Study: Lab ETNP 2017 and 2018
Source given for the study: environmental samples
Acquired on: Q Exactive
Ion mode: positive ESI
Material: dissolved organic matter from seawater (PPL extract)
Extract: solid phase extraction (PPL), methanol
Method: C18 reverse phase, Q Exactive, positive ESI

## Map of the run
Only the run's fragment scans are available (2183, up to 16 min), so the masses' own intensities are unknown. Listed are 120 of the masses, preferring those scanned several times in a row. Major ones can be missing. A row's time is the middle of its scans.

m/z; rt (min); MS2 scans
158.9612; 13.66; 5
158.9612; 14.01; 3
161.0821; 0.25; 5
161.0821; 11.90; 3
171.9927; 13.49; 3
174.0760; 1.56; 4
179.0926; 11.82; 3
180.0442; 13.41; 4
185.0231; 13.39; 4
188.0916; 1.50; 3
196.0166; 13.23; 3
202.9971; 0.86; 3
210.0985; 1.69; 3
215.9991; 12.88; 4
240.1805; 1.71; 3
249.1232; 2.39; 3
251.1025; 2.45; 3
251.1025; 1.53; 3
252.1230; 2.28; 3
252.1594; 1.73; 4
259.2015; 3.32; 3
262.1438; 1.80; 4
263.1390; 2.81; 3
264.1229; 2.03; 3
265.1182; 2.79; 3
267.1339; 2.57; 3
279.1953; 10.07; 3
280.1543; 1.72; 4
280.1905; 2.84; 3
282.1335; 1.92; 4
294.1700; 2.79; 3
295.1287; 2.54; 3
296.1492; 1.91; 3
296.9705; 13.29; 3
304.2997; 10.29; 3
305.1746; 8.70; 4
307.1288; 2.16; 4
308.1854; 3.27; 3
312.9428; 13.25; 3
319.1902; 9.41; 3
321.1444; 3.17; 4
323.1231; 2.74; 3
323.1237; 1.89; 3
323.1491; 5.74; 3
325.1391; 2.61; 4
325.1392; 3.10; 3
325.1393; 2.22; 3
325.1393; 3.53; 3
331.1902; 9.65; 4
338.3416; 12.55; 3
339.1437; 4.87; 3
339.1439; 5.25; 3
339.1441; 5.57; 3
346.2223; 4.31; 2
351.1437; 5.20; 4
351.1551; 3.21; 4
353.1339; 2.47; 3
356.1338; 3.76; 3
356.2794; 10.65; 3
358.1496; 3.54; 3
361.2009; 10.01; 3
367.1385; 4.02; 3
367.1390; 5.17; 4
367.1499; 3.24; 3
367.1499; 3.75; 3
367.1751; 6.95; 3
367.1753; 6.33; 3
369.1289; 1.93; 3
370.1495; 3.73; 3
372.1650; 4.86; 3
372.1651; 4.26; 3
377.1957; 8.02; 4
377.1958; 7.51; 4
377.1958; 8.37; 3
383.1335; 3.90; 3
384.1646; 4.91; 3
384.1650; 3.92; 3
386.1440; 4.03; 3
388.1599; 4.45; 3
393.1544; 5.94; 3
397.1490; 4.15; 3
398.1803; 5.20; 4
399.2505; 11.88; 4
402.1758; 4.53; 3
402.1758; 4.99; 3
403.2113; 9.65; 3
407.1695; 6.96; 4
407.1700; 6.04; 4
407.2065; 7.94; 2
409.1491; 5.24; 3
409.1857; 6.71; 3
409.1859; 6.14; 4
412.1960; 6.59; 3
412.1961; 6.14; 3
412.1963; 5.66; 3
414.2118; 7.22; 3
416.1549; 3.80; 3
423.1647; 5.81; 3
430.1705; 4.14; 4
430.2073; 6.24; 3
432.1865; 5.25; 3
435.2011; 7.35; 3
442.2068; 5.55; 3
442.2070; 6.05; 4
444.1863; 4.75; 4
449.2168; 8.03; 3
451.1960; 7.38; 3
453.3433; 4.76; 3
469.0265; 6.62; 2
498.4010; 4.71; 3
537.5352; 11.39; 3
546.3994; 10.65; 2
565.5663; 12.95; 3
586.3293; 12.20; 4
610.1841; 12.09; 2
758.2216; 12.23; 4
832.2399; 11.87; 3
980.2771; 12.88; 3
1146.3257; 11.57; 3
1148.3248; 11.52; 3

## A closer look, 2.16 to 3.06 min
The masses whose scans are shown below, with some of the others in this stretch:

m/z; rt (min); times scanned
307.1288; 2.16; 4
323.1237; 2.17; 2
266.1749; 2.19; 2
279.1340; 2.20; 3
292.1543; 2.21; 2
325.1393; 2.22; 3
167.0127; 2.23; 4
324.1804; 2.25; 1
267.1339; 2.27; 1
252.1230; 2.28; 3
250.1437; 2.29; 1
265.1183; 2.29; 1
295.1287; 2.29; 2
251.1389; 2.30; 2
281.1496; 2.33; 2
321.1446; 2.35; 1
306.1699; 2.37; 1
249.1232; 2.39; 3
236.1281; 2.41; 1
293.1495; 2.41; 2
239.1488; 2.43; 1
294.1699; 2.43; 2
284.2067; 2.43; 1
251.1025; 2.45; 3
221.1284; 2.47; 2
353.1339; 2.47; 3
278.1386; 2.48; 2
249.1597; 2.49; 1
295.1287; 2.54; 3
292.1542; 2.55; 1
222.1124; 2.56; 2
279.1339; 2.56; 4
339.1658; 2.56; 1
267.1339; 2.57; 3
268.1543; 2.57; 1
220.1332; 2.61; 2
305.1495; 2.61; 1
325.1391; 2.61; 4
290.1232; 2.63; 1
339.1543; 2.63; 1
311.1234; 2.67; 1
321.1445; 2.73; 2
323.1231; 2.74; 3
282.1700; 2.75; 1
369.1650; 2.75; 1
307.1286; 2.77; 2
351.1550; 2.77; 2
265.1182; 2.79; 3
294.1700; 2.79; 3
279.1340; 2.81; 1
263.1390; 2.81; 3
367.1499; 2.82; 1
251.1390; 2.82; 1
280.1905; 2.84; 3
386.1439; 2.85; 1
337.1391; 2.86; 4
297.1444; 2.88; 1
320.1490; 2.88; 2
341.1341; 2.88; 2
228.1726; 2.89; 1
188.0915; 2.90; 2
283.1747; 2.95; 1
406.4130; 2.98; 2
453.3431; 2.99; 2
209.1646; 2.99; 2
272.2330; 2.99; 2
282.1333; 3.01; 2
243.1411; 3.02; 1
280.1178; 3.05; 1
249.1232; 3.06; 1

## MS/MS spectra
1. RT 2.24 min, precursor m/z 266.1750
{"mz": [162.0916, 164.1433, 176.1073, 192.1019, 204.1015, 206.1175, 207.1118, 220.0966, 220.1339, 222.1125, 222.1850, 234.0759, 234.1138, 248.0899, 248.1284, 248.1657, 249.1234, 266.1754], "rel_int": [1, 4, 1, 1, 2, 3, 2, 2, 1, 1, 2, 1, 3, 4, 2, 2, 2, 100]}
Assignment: Tentative composition C15H24NO3+.

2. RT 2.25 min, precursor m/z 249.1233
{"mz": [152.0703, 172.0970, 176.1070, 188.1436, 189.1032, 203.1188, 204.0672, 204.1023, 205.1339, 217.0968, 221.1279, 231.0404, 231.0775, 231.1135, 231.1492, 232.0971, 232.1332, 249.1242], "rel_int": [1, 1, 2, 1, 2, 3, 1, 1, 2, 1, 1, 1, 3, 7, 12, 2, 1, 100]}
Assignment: Ion formula C13H17N2O3+; adduct and structure open. A better scan would help confirm this.
Peak formulas, by exact mass:
  152.0703 = C8H10NO2+
  172.0970 = C8H14NO3+
  176.1070 = C11H14NO+
  189.1032 = C11H13N2O+
  203.1188 = C12H15N2O+
  204.1023 = C12H14NO2+
  205.1339 = C12H17N2O+
  217.0968 = C12H13N2O2+
  221.1279 = C12H17N2O2+
  231.1135 = C13H15N2O2+
  232.0971 = C13H14NO3+
  249.1242 = precursor

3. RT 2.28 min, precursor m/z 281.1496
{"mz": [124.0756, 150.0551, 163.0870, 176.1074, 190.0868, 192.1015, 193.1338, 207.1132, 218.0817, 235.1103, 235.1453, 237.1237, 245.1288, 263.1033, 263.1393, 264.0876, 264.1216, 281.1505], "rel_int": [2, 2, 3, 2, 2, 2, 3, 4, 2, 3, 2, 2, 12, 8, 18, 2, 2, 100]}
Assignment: Ion formula C14H21N2O4+; adduct and structure open. A better scan would help confirm this.
Peak formulas, by exact mass:
  124.0756 = C7H10NO+
  150.0551 = C8H8NO2+
  163.0870 = C9H11N2O+
  176.1074 = C11H14NO+
  190.0868 = C11H12NO2+
  192.1015 = C11H14NO2+
  193.1338 = C11H17N2O+
  207.1132 = C11H15N2O2+
  218.0817 = C12H12NO3+
  237.1237 = C12H17N2O3+
  245.1288 = C14H17N2O2+
  263.1393 = C14H19N2O3+
  281.1505 = precursor

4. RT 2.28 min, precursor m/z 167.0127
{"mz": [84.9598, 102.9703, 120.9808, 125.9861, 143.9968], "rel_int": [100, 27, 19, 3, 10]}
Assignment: Likely inorganic or metal-containing ion.

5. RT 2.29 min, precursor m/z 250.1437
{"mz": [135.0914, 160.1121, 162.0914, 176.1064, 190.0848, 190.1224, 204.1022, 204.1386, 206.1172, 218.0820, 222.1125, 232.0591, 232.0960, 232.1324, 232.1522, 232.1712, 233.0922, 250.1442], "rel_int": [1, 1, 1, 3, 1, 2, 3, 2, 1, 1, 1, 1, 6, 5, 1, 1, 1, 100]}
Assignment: Ion formula C14H20NO3+; adduct and structure open.
Peak formulas, by exact mass:
  160.1121 = C11H14N+
  162.0914 = C10H12NO+
  176.1064 = C11H14NO+
  190.1224 = C12H16NO+
  204.1022 = C12H14NO2+
  204.1386 = C13H18NO+
  206.1172 = C12H16NO2+
  222.1125 = C12H16NO3+
  232.1324 = C14H18NO2+
  250.1442 = precursor

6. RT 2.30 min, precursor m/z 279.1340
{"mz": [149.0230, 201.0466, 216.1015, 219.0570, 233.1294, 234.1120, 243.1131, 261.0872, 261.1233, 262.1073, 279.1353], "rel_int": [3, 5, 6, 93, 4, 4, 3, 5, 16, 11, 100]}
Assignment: Ion formula C14H19N2O4+; adduct and structure open. A better scan would help confirm this.

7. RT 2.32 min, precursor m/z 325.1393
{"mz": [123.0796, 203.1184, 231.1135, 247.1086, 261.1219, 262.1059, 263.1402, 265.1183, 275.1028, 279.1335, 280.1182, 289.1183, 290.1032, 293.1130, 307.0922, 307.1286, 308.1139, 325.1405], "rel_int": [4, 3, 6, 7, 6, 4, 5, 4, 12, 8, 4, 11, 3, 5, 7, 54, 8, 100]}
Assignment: Likely formula C15H20N2O6 ([M+H]+, ion C15H21N2O6+).
Peak formulas, by exact mass:
  123.0796 = C8H11O+
  203.1184 = C12H15N2O+
  231.1135 = C13H15N2O2+
  247.1086 = C13H15N2O3+
  265.1183 = C13H17N2O4+
  275.1028 = C14H15N2O4+
  279.1335 = C14H19N2O4+
  280.1182 = C14H18NO5+
  289.1183 = C15H17N2O4+
  290.1032 = C15H16NO5+
  293.1130 = C14H17N2O5+
  307.1286 = C15H19N2O5+
  325.1405 = precursor

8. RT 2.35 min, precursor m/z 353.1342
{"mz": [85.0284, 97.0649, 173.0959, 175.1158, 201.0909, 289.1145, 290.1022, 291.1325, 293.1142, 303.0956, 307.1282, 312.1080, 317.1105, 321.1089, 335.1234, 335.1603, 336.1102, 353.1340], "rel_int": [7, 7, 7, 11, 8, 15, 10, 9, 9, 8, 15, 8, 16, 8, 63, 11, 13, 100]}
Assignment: Ion formula C16H21N2O7+; adduct and structure open. A better scan would help confirm this.
Peak formulas, by exact mass:
  85.0284 = C4H5O2+
  97.0649 = C6H9O+
  173.0959 = C12H13O+
  201.0909 = C13H13O2+
  290.1022 = C15H16NO5+
  307.1282 = C15H19N2O5+
  312.1080 = C14H18NO7+
  321.1089 = C15H17N2O6+
  335.1234 = C16H19N2O6+
  353.1340 = precursor

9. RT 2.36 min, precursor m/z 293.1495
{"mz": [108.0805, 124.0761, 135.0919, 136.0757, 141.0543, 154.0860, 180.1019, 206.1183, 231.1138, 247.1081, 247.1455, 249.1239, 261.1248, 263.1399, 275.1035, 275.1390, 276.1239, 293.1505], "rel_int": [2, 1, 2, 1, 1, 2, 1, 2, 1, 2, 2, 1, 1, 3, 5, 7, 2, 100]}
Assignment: Likely formula C15H20N2O4 ([M+H]+, ion C15H21N2O4+).
Peak formulas, by exact mass:
  108.0805 = C7H10N+
  124.0761 = C7H10NO+
  135.0919 = C8H11N2+
  136.0757 = C8H10NO+
  141.0543 = C7H9O3+
  154.0860 = C8H12NO2+
  180.1019 = C10H14NO2+
  206.1183 = C12H16NO2+
  247.1081 = C13H15N2O3+
  249.1239 = C13H17N2O3+
  263.1399 = C14H19N2O3+
  275.1390 = C15H19N2O3+
  276.1239 = C15H18NO4+
  293.1505 = precursor

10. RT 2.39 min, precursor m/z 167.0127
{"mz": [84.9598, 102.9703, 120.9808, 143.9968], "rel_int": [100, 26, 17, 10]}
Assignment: Likely inorganic or metal-containing ion.

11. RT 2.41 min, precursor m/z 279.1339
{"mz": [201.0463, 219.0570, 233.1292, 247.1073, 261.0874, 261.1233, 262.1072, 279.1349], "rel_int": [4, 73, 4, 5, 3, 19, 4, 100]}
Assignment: Ion formula C14H19N2O4+; adduct and structure open. A better scan would help confirm this.

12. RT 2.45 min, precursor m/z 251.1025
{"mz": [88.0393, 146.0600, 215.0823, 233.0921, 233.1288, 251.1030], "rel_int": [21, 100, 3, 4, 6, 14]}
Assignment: Likely formula C12H14N2O4 ([M+H]+, ion C12H15N2O4+).
Peak formulas, by exact mass:
  88.0393 = C3H6NO2+
  146.0600 = C9H8NO+
  233.0921 = C12H13N2O3+
  251.1030 = precursor
Chance of each structure for C12H14N2O4 [M+H]+:
  COC(=O)C(N)CC1(O)C(=O)Nc2ccccc21 (in silico) (10%)
  none of these (90%)

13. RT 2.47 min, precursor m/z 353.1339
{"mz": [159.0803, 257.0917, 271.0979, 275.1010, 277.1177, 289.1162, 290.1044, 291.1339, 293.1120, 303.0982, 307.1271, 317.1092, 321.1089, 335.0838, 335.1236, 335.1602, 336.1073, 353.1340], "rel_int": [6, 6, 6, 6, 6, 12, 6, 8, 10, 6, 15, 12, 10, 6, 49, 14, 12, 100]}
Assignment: Tentative composition C16H21N2O7+.
Peak formulas, by exact mass:
  159.0803 = C11H11O+
  257.0917 = C14H13N2O3+
  277.1177 = C14H17N2O4+
  289.1162 = C12H19NO7+•
  291.1339 = C15H19N2O4+
  303.0982 = C15H15N2O5+
  321.1089 = C15H17N2O6+
  335.1236 = C16H19N2O6+
  336.1073 = C16H18NO7+
  353.1340 = precursor

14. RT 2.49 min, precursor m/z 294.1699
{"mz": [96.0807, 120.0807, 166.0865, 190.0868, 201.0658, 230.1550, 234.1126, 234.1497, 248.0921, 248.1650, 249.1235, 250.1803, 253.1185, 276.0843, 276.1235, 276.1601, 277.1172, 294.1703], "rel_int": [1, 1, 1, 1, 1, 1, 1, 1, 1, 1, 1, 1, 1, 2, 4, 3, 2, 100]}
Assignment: Tentative composition C16H24NO4+.
Peak formulas, by exact mass:
  96.0807 = C6H10N+
  120.0807 = C8H10N+
  166.0865 = C9H12NO2+
  190.0868 = C11H12NO2+
  234.1126 = C13H16NO3+
  234.1497 = C14H20NO2+
  248.1650 = C15H22NO2+
  250.1803 = C15H24NO2+
  276.1601 = C16H22NO3+
  294.1703 = precursor

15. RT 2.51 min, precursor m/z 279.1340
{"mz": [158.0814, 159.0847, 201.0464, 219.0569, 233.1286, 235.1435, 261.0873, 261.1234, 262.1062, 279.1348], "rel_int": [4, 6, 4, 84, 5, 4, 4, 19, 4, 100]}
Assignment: Ion formula C14H19N2O4+; adduct and structure open. A better scan would help confirm this.

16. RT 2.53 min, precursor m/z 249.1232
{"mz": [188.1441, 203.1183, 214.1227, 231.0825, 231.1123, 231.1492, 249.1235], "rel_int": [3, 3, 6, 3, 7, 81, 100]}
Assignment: Ion formula C13H17N2O3+; adduct and structure open.

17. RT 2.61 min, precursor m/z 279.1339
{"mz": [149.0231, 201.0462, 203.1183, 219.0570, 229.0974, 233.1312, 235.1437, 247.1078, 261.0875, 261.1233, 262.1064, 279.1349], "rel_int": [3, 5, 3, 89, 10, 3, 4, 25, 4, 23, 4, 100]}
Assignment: Ion formula C14H19N2O4+; adduct and structure open. A better scan would help confirm this.

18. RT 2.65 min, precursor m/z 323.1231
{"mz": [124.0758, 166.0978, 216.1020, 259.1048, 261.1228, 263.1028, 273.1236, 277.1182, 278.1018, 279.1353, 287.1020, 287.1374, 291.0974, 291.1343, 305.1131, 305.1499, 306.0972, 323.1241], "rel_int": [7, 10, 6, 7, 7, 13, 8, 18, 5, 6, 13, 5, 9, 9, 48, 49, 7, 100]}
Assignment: Ion formula C15H19N2O6+; adduct and structure open.
Peak formulas, by exact mass:
  124.0758 = C7H10NO+
  216.1020 = C13H14NO2+
  259.1048 = C11H17NO6+•
  261.1228 = C14H17N2O3+
  263.1028 = C13H15N2O4+
  277.1182 = C14H17N2O4+
  278.1018 = C14H16NO5+
  287.1020 = C15H15N2O4+
  291.0974 = C14H15N2O5+
  305.1131 = C15H17N2O5+
  306.0972 = C15H16NO6+
  323.1241 = precursor

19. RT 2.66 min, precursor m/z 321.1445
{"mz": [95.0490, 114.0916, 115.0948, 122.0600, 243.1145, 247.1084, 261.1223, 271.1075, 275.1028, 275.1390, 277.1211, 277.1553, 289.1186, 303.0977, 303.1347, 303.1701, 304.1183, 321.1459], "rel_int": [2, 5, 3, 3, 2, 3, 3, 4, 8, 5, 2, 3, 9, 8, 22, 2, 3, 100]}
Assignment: Ion formula C16H21N2O5+; adduct and structure open. A better scan would help confirm this.
Peak formulas, by exact mass:
  95.0490 = C6H7O+
  114.0916 = C6H12NO+
  122.0600 = C7H8NO+
  247.1084 = C13H15N2O3+
  271.1075 = C15H15N2O3+
  275.1028 = C14H15N2O4+
  275.1390 = C15H19N2O3+
  277.1553 = C15H21N2O3+
  289.1186 = C15H17N2O4+
  303.1347 = C16H19N2O4+
  304.1183 = C16H18NO5+
  321.1459 = precursor

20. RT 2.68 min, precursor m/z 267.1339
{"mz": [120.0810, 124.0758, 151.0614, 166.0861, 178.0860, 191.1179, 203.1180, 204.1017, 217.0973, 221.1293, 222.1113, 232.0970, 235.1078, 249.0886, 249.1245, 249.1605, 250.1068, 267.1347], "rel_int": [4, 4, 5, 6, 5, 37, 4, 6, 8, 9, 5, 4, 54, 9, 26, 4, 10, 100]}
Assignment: Likely formula C13H18N2O4 ([M+H]+, ion C13H19N2O4+).
Peak formulas, by exact mass:
  120.0810 = C8H10N+
  124.0758 = C7H10NO+
  166.0861 = C9H12NO2+
  178.0860 = C10H12NO2+
  191.1179 = C11H15N2O+
  203.1180 = C12H15N2O+
  204.1017 = C12H14NO2+
  217.0973 = C12H13N2O2+
  221.1293 = C12H17N2O2+
  232.0970 = C13H14NO3+
  235.1078 = C12H15N2O3+
  250.1068 = C13H16NO4+
  267.1347 = precursor

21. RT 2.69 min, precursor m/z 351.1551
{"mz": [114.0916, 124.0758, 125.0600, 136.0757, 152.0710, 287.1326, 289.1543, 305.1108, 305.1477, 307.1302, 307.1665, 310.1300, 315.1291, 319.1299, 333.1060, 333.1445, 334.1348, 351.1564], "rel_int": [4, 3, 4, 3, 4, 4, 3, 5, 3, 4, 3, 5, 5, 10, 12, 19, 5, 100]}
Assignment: Likely formula C17H22N2O6 ([M+H]+, ion C17H23N2O6+).
Peak formulas, by exact mass:
  114.0916 = C6H12NO+
  124.0758 = C7H10NO+
  125.0600 = C7H9O2+
  136.0757 = C8H10NO+
  152.0710 = C8H10NO2+
  289.1543 = C16H21N2O3+
  333.1445 = C17H21N2O5+
  351.1564 = precursor

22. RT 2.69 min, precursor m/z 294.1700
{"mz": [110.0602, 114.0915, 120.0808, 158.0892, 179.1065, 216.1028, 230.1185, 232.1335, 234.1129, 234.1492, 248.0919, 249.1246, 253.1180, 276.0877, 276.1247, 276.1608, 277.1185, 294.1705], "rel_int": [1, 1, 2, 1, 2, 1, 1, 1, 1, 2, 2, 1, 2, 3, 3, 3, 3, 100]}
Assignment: Tentative composition C16H24NO4+.

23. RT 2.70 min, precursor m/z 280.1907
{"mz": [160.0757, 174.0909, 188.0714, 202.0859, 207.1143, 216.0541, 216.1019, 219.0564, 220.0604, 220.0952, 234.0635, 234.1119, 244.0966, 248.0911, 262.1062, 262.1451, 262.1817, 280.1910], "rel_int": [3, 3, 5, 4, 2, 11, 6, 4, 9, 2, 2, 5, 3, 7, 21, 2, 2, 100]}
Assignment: Reads as calcium adduct ion (CaC10H30N3O3+).

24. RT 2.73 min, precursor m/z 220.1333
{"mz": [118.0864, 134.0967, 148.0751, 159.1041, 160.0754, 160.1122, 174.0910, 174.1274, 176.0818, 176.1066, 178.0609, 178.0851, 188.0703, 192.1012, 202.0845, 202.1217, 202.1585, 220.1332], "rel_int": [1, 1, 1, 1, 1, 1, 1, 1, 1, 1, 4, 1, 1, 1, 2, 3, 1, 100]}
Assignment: Tentative composition C13H18NO2+.
Peak formulas, by exact mass:
  118.0864 = C5H12NO2+
  134.0967 = C9H12N+
  148.0751 = C9H10NO+
  159.1041 = C11H13N+•
  160.0754 = C10H10NO+
  160.1122 = C11H14N+
  174.0910 = C11H12NO+
  174.1274 = C12H16N+
  176.1066 = C11H14NO+
  192.1012 = C11H14NO2+
  202.1217 = C13H16NO+
  220.1332 = precursor

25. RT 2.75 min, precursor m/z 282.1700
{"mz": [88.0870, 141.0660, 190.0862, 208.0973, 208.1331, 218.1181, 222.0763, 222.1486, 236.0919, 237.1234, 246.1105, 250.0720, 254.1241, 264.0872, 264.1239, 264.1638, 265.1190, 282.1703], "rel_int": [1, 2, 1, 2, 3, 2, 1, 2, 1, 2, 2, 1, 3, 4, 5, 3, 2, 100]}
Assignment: Ion formula C15H24NO4+; adduct and structure open. A better scan would help confirm this.

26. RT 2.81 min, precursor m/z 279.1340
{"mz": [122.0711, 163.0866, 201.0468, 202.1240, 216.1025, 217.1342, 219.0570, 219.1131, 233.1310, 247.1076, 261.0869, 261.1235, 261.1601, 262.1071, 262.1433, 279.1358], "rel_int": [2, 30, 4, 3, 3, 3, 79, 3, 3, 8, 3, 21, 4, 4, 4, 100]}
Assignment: Ion formula C14H19N2O4+; adduct and structure open. A better scan would help confirm this.

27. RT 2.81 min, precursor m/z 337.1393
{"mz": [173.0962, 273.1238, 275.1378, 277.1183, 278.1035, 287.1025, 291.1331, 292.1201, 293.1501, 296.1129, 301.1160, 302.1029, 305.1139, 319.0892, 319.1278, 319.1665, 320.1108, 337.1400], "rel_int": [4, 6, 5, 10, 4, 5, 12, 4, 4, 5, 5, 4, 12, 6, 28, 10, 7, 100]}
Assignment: Ion formula C16H21N2O6+; adduct and structure open.
Peak formulas, by exact mass:
  173.0962 = C12H13O+
  273.1238 = C15H17N2O3+
  277.1183 = C14H17N2O4+
  287.1025 = C15H15N2O4+
  291.1331 = C15H19N2O4+
  293.1501 = C15H21N2O4+
  296.1129 = C14H18NO6+
  302.1029 = C16H16NO5+
  305.1139 = C15H17N2O5+
  337.1400 = precursor

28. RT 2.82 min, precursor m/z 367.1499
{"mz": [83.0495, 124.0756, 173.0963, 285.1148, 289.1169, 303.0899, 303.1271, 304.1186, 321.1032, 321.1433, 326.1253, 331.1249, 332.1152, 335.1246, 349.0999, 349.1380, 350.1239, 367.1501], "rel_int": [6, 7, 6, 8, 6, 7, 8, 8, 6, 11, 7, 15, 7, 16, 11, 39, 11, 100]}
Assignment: Tentative composition C17H23N2O7+.

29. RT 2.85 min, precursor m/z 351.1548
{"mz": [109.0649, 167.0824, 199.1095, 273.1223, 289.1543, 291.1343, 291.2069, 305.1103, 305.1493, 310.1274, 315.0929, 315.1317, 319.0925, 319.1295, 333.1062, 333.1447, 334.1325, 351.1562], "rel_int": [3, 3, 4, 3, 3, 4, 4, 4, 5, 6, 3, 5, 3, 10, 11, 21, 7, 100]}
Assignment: Tentative composition C17H23N2O6+.
Peak formulas, by exact mass:
  109.0649 = C7H9O+
  167.0824 = C8H11N2O2+
  289.1543 = C16H21N2O3+
  291.1343 = C15H19N2O4+
  305.1493 = C16H21N2O4+
  319.1295 = C16H19N2O5+
  333.1447 = C17H21N2O5+
  351.1562 = precursor

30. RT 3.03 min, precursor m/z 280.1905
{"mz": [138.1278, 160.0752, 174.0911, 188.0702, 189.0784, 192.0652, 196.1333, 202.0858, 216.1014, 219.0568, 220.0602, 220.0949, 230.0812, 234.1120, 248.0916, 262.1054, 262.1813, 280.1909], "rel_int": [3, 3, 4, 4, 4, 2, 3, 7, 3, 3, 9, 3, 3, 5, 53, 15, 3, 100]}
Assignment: Tentative composition C16H26NO3+.

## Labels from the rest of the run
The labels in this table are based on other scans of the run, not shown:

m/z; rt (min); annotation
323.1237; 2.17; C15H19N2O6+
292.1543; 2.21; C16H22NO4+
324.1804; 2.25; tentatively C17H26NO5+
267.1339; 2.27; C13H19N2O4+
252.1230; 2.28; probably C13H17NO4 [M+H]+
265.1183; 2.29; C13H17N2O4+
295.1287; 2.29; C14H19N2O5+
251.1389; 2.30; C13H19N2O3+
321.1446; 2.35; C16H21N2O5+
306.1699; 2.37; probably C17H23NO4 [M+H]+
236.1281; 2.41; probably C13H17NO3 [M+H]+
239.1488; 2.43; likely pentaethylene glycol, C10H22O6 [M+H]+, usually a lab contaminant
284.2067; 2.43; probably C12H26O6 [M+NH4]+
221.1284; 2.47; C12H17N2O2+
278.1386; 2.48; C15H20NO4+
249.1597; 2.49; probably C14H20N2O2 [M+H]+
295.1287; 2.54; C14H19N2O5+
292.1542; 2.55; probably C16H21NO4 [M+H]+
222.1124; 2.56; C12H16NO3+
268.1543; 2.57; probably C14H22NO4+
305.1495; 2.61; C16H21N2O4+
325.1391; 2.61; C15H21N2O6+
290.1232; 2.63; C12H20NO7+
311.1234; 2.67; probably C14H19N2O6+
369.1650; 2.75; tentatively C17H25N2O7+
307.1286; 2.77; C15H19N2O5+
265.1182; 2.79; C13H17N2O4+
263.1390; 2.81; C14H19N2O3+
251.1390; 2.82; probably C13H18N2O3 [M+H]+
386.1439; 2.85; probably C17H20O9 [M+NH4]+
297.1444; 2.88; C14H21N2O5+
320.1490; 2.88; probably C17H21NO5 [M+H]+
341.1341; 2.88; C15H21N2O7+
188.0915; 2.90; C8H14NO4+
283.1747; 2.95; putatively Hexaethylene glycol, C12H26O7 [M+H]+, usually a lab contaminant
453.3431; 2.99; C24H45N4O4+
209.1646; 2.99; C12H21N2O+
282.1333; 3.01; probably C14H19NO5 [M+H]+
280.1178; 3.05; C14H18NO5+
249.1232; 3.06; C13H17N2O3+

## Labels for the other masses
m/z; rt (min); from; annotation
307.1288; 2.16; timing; probably [M+H-H2O]+ of the molecule that gives 325.1393 (C15H20N2O6)
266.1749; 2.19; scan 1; tentatively C15H24NO3+
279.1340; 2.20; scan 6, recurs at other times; probably C14H19N2O4+ (perhaps background, or a peak's tail)
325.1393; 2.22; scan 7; probably C15H20N2O6 [M+H]+
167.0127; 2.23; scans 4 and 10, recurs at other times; probably an inorganic or metal-containing ion (perhaps background, or a peak's tail)
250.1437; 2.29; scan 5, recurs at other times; C14H20NO3+ (perhaps background, or a peak's tail)
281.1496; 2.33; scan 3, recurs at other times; probably C14H21N2O4+ (perhaps background, or a peak's tail)
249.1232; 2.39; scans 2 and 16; probably C13H17N2O3+
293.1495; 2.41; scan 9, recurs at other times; probably C15H20N2O4 [M+H]+ (perhaps background, or a peak's tail)
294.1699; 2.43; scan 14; tentatively C16H24NO4+
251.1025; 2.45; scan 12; probably C12H14N2O4 [M+H]+
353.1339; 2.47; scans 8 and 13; probably C16H21N2O7+
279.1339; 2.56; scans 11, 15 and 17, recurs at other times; probably C14H19N2O4+ (perhaps background, or a peak's tail)
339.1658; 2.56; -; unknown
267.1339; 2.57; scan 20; probably C13H18N2O4 [M+H]+
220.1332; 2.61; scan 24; tentatively C13H18NO2+
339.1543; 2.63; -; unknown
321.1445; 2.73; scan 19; probably C16H21N2O5+
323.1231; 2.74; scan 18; C15H19N2O6+
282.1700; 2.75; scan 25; probably C15H24NO4+
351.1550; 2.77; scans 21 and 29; probably C17H22N2O6 [M+H]+
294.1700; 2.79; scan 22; tentatively C16H24NO4+
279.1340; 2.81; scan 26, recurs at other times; probably C14H19N2O4+ (perhaps background, or a peak's tail)
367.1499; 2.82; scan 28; tentatively C17H23N2O7+
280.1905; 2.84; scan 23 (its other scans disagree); probably a calcium adduct ion
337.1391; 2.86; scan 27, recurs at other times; C16H21N2O6+ (perhaps background, or a peak's tail)
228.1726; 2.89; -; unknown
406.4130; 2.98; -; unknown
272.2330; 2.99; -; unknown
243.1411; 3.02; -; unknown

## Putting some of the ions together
- At 2.22 min, 2 masses probably come from one molecule, C15H20N2O6: 325.1393 [M+H]+ and 307.1288 [M+H-H2O]+.